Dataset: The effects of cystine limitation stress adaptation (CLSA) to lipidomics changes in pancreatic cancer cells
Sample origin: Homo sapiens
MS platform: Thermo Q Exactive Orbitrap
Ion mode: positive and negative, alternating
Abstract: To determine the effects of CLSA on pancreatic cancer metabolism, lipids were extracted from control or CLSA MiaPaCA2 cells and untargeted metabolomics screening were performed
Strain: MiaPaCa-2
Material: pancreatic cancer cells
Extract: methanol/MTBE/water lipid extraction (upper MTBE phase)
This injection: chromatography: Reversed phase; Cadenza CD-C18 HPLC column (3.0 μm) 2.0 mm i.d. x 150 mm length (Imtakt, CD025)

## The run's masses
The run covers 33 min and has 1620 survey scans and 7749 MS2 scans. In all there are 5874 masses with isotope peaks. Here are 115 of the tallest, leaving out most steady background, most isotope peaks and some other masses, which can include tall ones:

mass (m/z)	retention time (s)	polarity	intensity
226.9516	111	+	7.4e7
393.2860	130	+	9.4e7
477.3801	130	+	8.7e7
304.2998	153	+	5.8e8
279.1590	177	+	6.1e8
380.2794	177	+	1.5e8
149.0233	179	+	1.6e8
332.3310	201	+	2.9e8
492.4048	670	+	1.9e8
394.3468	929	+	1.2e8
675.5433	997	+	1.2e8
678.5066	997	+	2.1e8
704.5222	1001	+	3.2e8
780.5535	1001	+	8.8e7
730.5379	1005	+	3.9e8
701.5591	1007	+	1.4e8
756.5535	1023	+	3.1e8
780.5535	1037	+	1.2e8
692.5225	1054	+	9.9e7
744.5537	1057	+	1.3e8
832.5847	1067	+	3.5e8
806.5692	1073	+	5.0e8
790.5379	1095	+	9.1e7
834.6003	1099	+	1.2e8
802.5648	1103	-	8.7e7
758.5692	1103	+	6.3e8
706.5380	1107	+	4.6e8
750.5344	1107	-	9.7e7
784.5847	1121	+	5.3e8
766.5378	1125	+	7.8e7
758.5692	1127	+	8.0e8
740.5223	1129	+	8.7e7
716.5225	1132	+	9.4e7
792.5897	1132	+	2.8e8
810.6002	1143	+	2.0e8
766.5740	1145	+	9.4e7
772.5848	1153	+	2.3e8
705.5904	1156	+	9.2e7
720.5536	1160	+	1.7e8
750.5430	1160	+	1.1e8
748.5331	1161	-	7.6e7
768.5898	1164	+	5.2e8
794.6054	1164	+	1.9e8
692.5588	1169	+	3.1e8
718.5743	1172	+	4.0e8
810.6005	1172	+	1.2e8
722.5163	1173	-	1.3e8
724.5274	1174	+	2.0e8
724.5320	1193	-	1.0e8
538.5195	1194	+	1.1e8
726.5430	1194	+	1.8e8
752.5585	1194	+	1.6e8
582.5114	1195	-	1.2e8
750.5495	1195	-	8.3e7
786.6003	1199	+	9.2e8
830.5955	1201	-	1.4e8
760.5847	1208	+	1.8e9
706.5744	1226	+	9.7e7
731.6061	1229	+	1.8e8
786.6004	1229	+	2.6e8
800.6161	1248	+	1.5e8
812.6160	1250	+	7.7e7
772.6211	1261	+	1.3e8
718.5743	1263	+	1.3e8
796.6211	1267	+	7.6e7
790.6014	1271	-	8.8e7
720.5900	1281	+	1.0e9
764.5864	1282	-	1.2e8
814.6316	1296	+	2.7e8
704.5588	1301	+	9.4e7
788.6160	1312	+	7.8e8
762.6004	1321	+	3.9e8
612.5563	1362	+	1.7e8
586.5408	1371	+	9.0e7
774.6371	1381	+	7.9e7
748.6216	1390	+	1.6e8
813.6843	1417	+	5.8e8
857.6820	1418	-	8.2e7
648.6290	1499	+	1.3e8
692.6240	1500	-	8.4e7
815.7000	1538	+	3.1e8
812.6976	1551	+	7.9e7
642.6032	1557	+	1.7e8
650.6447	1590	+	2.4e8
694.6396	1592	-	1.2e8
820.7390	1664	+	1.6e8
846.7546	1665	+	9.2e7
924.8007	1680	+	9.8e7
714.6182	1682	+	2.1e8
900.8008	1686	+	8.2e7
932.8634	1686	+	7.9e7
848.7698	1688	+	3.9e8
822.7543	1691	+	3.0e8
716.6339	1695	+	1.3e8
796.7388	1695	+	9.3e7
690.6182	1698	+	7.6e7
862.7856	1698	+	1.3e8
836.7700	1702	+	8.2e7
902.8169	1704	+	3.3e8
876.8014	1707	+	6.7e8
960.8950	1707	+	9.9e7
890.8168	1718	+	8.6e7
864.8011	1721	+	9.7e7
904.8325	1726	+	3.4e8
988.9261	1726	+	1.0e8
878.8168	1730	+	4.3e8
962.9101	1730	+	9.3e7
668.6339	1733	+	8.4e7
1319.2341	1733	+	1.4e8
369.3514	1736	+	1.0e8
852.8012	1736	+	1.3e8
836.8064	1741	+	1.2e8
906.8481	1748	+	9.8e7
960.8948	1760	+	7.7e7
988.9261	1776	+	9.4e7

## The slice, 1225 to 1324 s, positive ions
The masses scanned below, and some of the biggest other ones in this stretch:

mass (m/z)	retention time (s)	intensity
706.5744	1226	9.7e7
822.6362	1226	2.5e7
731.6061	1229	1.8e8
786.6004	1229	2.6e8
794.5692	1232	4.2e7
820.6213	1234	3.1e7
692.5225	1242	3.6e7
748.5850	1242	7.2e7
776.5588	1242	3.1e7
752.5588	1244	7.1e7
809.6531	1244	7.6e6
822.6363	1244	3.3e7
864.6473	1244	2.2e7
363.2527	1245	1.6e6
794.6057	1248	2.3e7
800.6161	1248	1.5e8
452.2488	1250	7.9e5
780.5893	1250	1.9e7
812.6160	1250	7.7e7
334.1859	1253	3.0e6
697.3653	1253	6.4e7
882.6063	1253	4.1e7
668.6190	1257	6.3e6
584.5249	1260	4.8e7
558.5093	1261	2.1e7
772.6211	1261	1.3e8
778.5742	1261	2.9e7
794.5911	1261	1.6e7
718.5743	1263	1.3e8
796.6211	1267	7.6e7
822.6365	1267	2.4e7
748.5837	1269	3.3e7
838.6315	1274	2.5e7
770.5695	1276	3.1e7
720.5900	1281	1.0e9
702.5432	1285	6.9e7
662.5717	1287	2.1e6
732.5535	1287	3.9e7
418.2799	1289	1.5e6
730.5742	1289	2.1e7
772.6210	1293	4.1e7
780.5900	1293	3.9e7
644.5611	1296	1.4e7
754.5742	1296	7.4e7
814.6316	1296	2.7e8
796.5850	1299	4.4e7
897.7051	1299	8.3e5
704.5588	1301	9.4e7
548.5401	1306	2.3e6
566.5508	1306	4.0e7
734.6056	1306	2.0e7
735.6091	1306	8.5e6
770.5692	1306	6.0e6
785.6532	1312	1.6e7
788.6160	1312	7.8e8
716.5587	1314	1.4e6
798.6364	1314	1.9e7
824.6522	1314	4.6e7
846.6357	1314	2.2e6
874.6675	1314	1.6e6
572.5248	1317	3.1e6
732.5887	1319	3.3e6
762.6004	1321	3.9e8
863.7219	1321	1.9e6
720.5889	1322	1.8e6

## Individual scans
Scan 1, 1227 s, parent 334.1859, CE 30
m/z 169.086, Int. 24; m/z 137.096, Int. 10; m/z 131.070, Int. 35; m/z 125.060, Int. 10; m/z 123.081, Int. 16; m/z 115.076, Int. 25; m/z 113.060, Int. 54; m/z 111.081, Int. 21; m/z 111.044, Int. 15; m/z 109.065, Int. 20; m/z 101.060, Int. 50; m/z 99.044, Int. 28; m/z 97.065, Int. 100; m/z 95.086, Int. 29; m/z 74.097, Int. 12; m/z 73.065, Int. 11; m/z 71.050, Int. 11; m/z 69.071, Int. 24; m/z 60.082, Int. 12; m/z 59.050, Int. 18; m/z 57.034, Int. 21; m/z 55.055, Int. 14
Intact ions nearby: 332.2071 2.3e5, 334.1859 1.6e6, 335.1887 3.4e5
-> C15H28NO7+; most likely C15H24O7 as [M+NH4]+. No structure assigned.
Peak assignments:
- m/z 169.086 C9H13O3+ loss of C6H15NO4
- m/z 137.096 C9H13O+ loss of C6H15NO6
- m/z 131.070 C6H11O3+
- m/z 125.060 C7H9O2+
- m/z 123.081 C8H11O+
- m/z 115.076 C6H11O2+
- m/z 113.060 C6H9O2+
- m/z 111.081 C7H11O+
- m/z 111.044 C6H7O2+
- m/z 109.065 C7H9O+
- m/z 101.060 C5H9O2+
- m/z 99.044 C5H7O2+
- m/z 97.065 C6H9O+
- m/z 95.086 C7H11+
- m/z 73.065 C4H9O+
- m/z 71.050 C4H7O+
- m/z 69.071 C5H9+
- m/z 59.050 C3H7O+
- m/z 57.034 C3H5O+
- m/z 55.055 C4H7+

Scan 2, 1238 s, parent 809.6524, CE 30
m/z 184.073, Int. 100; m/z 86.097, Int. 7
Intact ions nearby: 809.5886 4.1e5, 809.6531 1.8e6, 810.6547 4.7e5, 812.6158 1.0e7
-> C47H90N2O6P+; most likely C47H89N2O6P as [M+H]+. No structure assigned.
Peak assignments:
- m/z 184.073 C5H15NO4P+
- m/z 86.097 C5H12N+

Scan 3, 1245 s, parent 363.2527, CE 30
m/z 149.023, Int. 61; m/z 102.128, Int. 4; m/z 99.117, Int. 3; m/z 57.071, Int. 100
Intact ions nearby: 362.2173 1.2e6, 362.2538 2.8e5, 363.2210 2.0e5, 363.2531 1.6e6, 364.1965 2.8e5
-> Best ion formula, uncertain: C22H35O4+. The call may need more than this one scan.
Peak assignments:
- m/z 149.023 C8H5O3+
- m/z 57.071 C4H9+
Ranked candidates for C22H34O4 [M+H]+:
- Diisoheptyl phthalate, CC(C)CCCCOC(=O)c1ccccc1C(=O)OCCCCC(C)C, p=0.18
- Diheptyl phthalate, CCCCCCCOC(=O)c1ccccc1C(=O)OCCCCCCC, p=0.10
- not listed, p=0.72

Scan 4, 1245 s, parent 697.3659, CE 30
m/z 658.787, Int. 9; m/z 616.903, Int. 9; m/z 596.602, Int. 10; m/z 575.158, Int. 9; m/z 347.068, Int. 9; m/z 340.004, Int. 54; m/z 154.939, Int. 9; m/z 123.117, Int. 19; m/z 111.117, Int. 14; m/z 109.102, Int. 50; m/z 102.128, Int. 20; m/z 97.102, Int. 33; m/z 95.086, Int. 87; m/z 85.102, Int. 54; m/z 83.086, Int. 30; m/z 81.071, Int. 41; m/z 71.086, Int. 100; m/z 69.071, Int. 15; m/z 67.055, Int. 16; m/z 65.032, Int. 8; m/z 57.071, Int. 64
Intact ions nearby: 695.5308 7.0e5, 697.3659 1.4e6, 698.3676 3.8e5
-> By mass alone: 123.117 C9H15+, 111.117 C8H15+, 109.102 C8H13+, 102.128 C6H16N+, 97.102 C7H13+, 95.086 C7H11+, 85.102 C6H13+, 83.086 C6H11+, 81.071 C6H9+, 71.086 C5H11+, 69.071 C5H9+, 67.055 C5H7+.

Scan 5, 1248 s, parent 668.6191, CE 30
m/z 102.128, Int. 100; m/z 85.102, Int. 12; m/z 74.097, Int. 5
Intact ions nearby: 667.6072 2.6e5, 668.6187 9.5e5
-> Best ion formula, uncertain: C41H82NO5+.
Peak assignments:
- m/z 85.102 C6H13+

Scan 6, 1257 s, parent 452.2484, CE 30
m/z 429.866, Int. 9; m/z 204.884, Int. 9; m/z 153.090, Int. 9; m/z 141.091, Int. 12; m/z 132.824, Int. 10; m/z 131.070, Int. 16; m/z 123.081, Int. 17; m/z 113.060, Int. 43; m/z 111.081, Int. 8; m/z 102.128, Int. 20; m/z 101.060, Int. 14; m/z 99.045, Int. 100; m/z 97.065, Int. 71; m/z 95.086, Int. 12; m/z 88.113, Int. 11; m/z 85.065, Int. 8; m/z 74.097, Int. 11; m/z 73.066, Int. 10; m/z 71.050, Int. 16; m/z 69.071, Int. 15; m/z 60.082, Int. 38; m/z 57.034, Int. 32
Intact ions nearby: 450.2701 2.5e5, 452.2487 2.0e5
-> Ranked ion formulas (unconfirmed): C20H38NO10+ 0.53. Assuming C20H38NO10+: assigned product ions: 153.090 C9H13O2+, 141.091 C8H13O2+, 131.070 C6H11O3+, 123.081 C8H11O+, 113.060 C6H9O2+, 111.081 C7H11O+, 101.060 C5H9O2+, 99.045 C5H7O2+, 97.065 C6H9O+, 95.086 C7H11+, 85.065 C5H9O+, 73.066 C4H9O+, 71.050 C4H7O+, 69.071 C5H9+, 57.034 C3H5O+.

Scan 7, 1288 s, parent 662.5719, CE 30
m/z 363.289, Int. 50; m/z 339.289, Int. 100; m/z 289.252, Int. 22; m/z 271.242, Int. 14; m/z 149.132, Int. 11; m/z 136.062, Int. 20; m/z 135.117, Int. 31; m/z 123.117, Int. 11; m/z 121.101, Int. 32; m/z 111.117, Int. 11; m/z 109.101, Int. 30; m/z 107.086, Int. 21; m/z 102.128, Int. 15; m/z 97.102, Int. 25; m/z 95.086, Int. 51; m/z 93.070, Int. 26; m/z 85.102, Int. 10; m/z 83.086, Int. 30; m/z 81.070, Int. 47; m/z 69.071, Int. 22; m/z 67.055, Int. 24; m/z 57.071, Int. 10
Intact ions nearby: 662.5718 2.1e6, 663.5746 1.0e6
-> Composition C41H76NO5+; not identified further. Class: Glycerolipids. A better scan would help confirm this.
Peak assignments:
- m/z 363.289 C23H39O3+
- m/z 339.289 C21H39O3+
- m/z 289.252 C20H33O+
- m/z 271.242 C20H31+
- m/z 149.132 C11H17+
- m/z 135.117 C10H15+
- m/z 123.117 C9H15+
- m/z 121.101 C9H13+
- m/z 111.117 C8H15+
- m/z 109.101 C8H13+
- m/z 107.086 C8H11+
- m/z 97.102 C7H13+
- m/z 95.086 C7H11+
- m/z 93.070 C7H9+
- m/z 85.102 C6H13+
- m/z 83.086 C6H11+
- m/z 81.070 C6H9+
- m/z 69.071 C5H9+
- m/z 67.055 C5H7+
- m/z 57.071 C4H9+

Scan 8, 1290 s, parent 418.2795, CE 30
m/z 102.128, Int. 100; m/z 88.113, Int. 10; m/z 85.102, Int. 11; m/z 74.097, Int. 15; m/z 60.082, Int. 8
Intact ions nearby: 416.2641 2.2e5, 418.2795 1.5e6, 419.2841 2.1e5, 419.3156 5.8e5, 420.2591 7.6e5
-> Ranked ion formulas (unconfirmed): C21H40NO7+ 0.86. Assuming C21H40NO7+: peaks explained: 102.128 C6H16N+, 88.113 C5H14N+, 85.102 C6H13+, 74.097 C4H12N+, 60.082 C3H10N+.

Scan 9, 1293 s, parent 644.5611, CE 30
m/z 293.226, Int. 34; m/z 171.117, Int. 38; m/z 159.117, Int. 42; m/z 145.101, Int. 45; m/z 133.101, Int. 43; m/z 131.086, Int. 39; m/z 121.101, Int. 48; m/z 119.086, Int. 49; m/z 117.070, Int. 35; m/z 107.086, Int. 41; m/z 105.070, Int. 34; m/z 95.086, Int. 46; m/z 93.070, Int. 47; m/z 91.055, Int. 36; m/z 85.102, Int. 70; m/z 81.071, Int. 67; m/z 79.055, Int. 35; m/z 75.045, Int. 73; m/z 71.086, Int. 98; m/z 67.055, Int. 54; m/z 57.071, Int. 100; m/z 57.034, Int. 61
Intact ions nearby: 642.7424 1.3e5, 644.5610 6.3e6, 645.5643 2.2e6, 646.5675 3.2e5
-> Best ion formula, uncertain: C41H74NO4+.
Peak assignments:
- m/z 293.226 C22H29+
- m/z 171.117 C13H15+
- m/z 159.117 C12H15+
- m/z 145.101 C11H13+
- m/z 133.101 C10H13+
- m/z 131.086 C10H11+
- m/z 121.101 C9H13+
- m/z 119.086 C9H11+
- m/z 117.070 C9H9+
- m/z 107.086 C8H11+
- m/z 105.070 C8H9+
- m/z 95.086 C7H11+
- m/z 93.070 C7H9+
- m/z 91.055 C7H7+
- m/z 85.102 C6H13+
- m/z 81.071 C6H9+
- m/z 79.055 C6H7+
- m/z 75.045 C3H7O2+
- m/z 71.086 C5H11+
- m/z 67.055 C5H7+
- m/z 57.071 C4H9+
- m/z 57.034 C3H5O+

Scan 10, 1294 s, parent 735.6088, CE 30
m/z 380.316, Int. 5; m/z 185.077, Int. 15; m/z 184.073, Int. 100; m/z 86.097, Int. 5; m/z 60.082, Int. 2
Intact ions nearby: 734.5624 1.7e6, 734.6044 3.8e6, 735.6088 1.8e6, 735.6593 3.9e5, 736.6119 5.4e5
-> Probably PC O-33:0, C41H84NO7P, as [M+H]+. What was isolated is the M+1 isotope of that ion.

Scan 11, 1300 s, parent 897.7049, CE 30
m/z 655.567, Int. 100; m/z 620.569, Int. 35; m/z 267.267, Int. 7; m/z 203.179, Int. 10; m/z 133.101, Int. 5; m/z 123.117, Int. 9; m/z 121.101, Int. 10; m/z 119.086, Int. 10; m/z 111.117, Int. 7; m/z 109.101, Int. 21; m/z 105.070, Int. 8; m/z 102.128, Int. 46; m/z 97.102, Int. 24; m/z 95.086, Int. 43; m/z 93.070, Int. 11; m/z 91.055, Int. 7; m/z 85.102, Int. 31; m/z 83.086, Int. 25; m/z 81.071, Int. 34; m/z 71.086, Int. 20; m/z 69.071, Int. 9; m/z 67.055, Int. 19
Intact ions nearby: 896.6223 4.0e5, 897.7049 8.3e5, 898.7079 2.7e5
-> Best ion formula, uncertain: C49H99N2NaO8P+. This ion alone may not settle the call.
Peak assignments:
- m/z 203.179 C15H23+
- m/z 133.101 C10H13+
- m/z 123.117 C9H15+
- m/z 121.101 C9H13+
- m/z 119.086 C9H11+
- m/z 111.117 C8H15+
- m/z 109.101 C8H13+
- m/z 105.070 C8H9+
- m/z 102.128 C6H16N+
- m/z 97.102 C7H13+
- m/z 95.086 C7H11+
- m/z 93.070 C7H9+
- m/z 91.055 C7H7+
- m/z 85.102 C6H13+
- m/z 83.086 C6H11+
- m/z 81.071 C6H9+
- m/z 71.086 C5H11+
- m/z 69.071 C5H9+
- m/z 67.055 C5H7+

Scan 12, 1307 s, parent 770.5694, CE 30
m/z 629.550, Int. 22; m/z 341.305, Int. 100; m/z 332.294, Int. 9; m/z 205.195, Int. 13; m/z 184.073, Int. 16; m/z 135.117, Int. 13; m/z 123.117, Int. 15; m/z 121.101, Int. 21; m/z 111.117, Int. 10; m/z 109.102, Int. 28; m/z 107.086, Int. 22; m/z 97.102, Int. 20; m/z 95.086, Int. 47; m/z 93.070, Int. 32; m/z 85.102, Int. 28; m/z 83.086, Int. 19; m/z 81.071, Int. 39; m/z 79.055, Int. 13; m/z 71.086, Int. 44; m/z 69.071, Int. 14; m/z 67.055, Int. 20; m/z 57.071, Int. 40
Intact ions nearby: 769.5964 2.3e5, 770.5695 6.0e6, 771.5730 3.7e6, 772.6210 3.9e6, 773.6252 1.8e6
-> Composition C43H81NO8P+; not identified further. Class: Glycerophospholipids.
Peak assignments:
- m/z 629.550 C41H73O4+ loss of C2H8NO4P
- m/z 341.305 C21H41O3+
- m/z 332.294 C22H38NO+
- m/z 205.195 C15H25+
- m/z 184.073 C5H15NO4P+
- m/z 135.117 C10H15+
- m/z 123.117 C9H15+
- m/z 121.101 C9H13+
- m/z 111.117 C8H15+
- m/z 109.102 C8H13+
- m/z 107.086 C8H11+
- m/z 97.102 C7H13+
- m/z 95.086 C7H11+
- m/z 93.070 C7H9+
- m/z 85.102 C6H13+
- m/z 83.086 C6H11+
- m/z 81.071 C6H9+
- m/z 79.055 C6H7+
- m/z 71.086 C5H11+
- m/z 69.071 C5H9+
- m/z 67.055 C5H7+
- m/z 57.071 C4H9+

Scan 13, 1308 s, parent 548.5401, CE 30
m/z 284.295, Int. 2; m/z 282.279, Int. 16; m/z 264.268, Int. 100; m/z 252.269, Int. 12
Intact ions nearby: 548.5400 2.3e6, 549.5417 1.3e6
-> ceramide; Cer 18:1;O2/18:0; C36H71NO3; [M+H-H2O]+.
Peak assignments:
- m/z 282.279 C18H36NO+
- m/z 264.268 C18H34N+
- m/z 252.269 C17H34N+

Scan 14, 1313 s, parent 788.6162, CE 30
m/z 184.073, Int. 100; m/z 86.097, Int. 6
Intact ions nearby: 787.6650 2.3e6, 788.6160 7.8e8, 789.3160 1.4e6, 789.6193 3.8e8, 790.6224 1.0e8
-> Lipid PC 36:1 (C44H86NO8P, [M+H]+); chains and positions are not fixed.
Peak assignments:
- m/z 184.073 C5H15NO4P+
- m/z 86.097 C5H12N+

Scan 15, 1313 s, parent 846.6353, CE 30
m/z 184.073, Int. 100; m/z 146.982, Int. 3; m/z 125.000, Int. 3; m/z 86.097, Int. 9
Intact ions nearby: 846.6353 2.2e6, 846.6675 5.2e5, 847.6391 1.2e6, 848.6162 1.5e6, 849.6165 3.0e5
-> C50H89NO7P+; most likely C50H88NO7P as [M+H]+. No structure assigned. Class: Glycerophospholipids. A better scan would help confirm this.
Peak assignments:
- m/z 184.073 C5H15NO4P+
- m/z 86.097 C5H12N+

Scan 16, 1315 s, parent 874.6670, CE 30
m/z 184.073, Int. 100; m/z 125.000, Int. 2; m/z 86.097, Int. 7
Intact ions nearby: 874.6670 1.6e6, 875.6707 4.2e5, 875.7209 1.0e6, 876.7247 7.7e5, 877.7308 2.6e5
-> C52H93NO7P+; most likely C52H92NO7P as [M+H]+. No structure assigned. Class: Glycerophospholipids.
Peak assignments:
- m/z 184.073 C5H15NO4P+
- m/z 86.097 C5H12N+

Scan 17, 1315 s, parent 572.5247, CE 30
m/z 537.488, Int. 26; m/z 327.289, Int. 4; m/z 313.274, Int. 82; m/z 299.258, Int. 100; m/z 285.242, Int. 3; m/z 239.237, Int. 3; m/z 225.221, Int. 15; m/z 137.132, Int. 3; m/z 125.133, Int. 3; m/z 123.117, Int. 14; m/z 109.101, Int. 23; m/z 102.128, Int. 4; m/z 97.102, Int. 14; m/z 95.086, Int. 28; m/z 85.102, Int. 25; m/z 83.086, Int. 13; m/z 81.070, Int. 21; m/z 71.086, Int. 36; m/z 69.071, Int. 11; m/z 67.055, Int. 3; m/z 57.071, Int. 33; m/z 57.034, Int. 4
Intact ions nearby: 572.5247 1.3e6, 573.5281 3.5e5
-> The fragments point to diacylglycerol: DG 15:0_16:0, C34H66O5, [M+NH4]+. Branching and the place of the chain on the backbone are not determined.
Peak assignments:
- m/z 537.488 C34H65O4+ loss of H2O + NH3
- m/z 327.289 C20H39O3+
- m/z 313.274 C19H37O3+
- m/z 299.258 C18H35O3+
- m/z 225.221 C15H29O+
- m/z 123.117 C9H15+
- m/z 109.101 C8H13+
- m/z 102.128 C6H16N+
- m/z 97.102 C7H13+
- m/z 95.086 C7H11+
- m/z 85.102 C6H13+
- m/z 83.086 C6H11+
- m/z 81.070 C6H9+
- m/z 71.086 C5H11+
- m/z 69.071 C5H9+
- m/z 57.071 C4H9+

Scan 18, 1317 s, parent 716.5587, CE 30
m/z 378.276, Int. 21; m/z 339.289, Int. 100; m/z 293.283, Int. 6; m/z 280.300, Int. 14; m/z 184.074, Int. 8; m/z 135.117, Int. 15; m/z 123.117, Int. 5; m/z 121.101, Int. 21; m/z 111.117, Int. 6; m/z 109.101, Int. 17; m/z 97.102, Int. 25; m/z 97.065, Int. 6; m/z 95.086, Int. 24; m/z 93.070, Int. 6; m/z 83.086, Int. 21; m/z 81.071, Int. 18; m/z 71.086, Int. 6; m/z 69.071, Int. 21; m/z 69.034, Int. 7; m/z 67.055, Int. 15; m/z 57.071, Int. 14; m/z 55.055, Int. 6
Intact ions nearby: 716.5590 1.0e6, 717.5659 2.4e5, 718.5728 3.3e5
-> Composition C40H79NO7P+; not identified further. Class: Glycerophospholipids.
Peak assignments:
- m/z 378.276 C19H41NO4P+
- m/z 339.289 C21H39O3+
- m/z 293.283 C20H37O+
- m/z 280.300 C19H38N+
- m/z 184.074 C5H15NO4P+
- m/z 135.117 C10H15+
- m/z 123.117 C9H15+
- m/z 121.101 C9H13+
- m/z 111.117 C8H15+
- m/z 109.101 C8H13+
- m/z 97.102 C7H13+
- m/z 97.065 C6H9O+
- m/z 95.086 C7H11+
- m/z 93.070 C7H9+
- m/z 83.086 C6H11+
- m/z 81.071 C6H9+
- m/z 71.086 C5H11+
- m/z 69.071 C5H9+
- m/z 69.034 C4H5O+
- m/z 67.055 C5H7+
- m/z 57.071 C4H9+
- m/z 55.055 C4H7+

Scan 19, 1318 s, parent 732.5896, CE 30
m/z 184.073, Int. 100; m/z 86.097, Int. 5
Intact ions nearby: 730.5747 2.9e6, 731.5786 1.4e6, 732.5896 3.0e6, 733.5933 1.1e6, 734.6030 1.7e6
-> [M+H]+ of PC O-33:1, C41H82NO7P (rule-based lipid annotation). Sum composition; the individual chains are not resolved.
Peak assignments:
- m/z 184.073 C5H15NO4P+
- m/z 86.097 C5H12N+

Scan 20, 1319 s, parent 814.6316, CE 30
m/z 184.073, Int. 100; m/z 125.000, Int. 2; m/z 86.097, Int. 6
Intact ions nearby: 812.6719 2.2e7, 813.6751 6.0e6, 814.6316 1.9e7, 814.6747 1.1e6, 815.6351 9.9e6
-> PC 38:2, C46H88NO8P, [M+H]+; phosphatidylcholine by its class-specific fragments. Only the total of carbons and double bonds is known.
Peak assignments:
- m/z 184.073 C5H15NO4P+
- m/z 86.097 C5H12N+

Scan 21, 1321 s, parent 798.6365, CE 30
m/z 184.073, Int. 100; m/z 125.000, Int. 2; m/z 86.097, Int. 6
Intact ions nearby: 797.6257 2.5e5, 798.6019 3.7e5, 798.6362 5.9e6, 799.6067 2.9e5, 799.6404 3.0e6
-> [M+H]+ of PC O-38:3, C46H88NO7P (rule-based lipid annotation). Only the total of carbons and double bonds is known.
Peak assignments:
- m/z 184.073 C5H15NO4P+
- m/z 86.097 C5H12N+

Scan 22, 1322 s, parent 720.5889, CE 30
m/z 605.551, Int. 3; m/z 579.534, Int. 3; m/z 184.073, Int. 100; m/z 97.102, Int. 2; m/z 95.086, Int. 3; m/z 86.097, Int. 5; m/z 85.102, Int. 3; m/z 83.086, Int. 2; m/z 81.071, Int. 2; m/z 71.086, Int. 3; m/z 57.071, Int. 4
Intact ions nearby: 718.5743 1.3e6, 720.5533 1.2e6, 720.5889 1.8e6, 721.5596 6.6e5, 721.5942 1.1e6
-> Lipid: PC O-32:0 (C40H82NO7P, [M+H]+).
Peak assignments:
- m/z 184.073 C5H15NO4P+
- m/z 86.097 C5H12N+
- m/z 57.071 C4H9+

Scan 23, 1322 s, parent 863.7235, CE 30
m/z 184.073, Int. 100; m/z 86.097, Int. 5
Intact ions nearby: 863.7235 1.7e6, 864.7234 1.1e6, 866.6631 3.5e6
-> Composition C48H100N2O8P+; not identified further. Class: Glycerophospholipids.
Peak assignments:
- m/z 184.073 C5H15NO4P+
- m/z 86.097 C5H12N+

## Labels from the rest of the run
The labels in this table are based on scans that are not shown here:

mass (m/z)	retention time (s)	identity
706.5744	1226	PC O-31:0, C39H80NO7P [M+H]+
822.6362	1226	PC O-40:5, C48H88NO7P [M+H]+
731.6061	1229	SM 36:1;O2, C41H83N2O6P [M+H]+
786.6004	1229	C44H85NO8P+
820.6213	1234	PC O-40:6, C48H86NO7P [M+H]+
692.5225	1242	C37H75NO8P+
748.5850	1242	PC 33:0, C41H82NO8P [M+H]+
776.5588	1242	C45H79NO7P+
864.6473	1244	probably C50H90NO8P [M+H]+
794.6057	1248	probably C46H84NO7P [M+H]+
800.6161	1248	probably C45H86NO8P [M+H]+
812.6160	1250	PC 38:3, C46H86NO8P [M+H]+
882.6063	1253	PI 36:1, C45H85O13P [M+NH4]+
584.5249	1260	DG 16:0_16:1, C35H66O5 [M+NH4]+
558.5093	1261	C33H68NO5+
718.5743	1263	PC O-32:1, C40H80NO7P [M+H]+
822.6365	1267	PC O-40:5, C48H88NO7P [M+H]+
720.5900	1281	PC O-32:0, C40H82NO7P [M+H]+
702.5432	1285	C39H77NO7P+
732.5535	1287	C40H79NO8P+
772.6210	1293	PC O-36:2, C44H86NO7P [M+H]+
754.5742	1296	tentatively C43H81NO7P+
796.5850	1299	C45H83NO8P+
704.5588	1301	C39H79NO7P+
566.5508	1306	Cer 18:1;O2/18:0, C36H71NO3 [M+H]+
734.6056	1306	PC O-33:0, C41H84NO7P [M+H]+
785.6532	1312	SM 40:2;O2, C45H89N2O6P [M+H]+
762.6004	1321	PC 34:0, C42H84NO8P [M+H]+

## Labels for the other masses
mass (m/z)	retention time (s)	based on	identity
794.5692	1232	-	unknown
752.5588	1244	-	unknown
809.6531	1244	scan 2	probably C47H89N2O6P [M+H]+
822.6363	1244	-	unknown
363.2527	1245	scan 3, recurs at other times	tentatively C22H35O4+ (perhaps background, or a peak's tail)
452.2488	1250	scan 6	unknown
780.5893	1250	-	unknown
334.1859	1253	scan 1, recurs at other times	probably C15H24O7 [M+NH4]+ (perhaps background, or a peak's tail)
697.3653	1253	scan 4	unknown
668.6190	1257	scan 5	tentatively C41H82NO5+
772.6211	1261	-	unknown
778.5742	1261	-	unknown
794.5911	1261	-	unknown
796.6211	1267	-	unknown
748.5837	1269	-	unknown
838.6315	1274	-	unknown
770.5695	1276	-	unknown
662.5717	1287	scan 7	probably C41H76NO5+
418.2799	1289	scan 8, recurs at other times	unknown (perhaps background, or a peak's tail)
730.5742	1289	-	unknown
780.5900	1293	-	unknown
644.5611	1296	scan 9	tentatively C41H74NO4+
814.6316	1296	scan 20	PC 38:2, C46H88NO8P [M+H]+
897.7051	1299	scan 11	tentatively C49H99N2NaO8P+
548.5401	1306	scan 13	Cer 18:1;O2/18:0, C36H71NO3 [M+H-H2O]+
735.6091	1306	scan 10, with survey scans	probably an isotope peak of 734.6056
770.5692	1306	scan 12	C43H81NO8P+
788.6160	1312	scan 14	PC 36:1, C44H86NO8P [M+H]+
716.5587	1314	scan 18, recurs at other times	C40H79NO7P+ (perhaps background, or a peak's tail)
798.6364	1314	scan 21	PC O-38:3, C46H88NO7P [M+H]+
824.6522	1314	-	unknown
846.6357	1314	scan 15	probably C50H88NO7P [M+H]+
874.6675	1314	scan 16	probably C52H92NO7P [M+H]+
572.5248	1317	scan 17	DG 15:0_16:0, C34H66O5 [M+NH4]+
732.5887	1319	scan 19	PC O-33:1, C41H82NO7P [M+H]+
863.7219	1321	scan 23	C48H100N2O8P+
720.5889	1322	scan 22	PC O-32:0, C40H82NO7P [M+H]+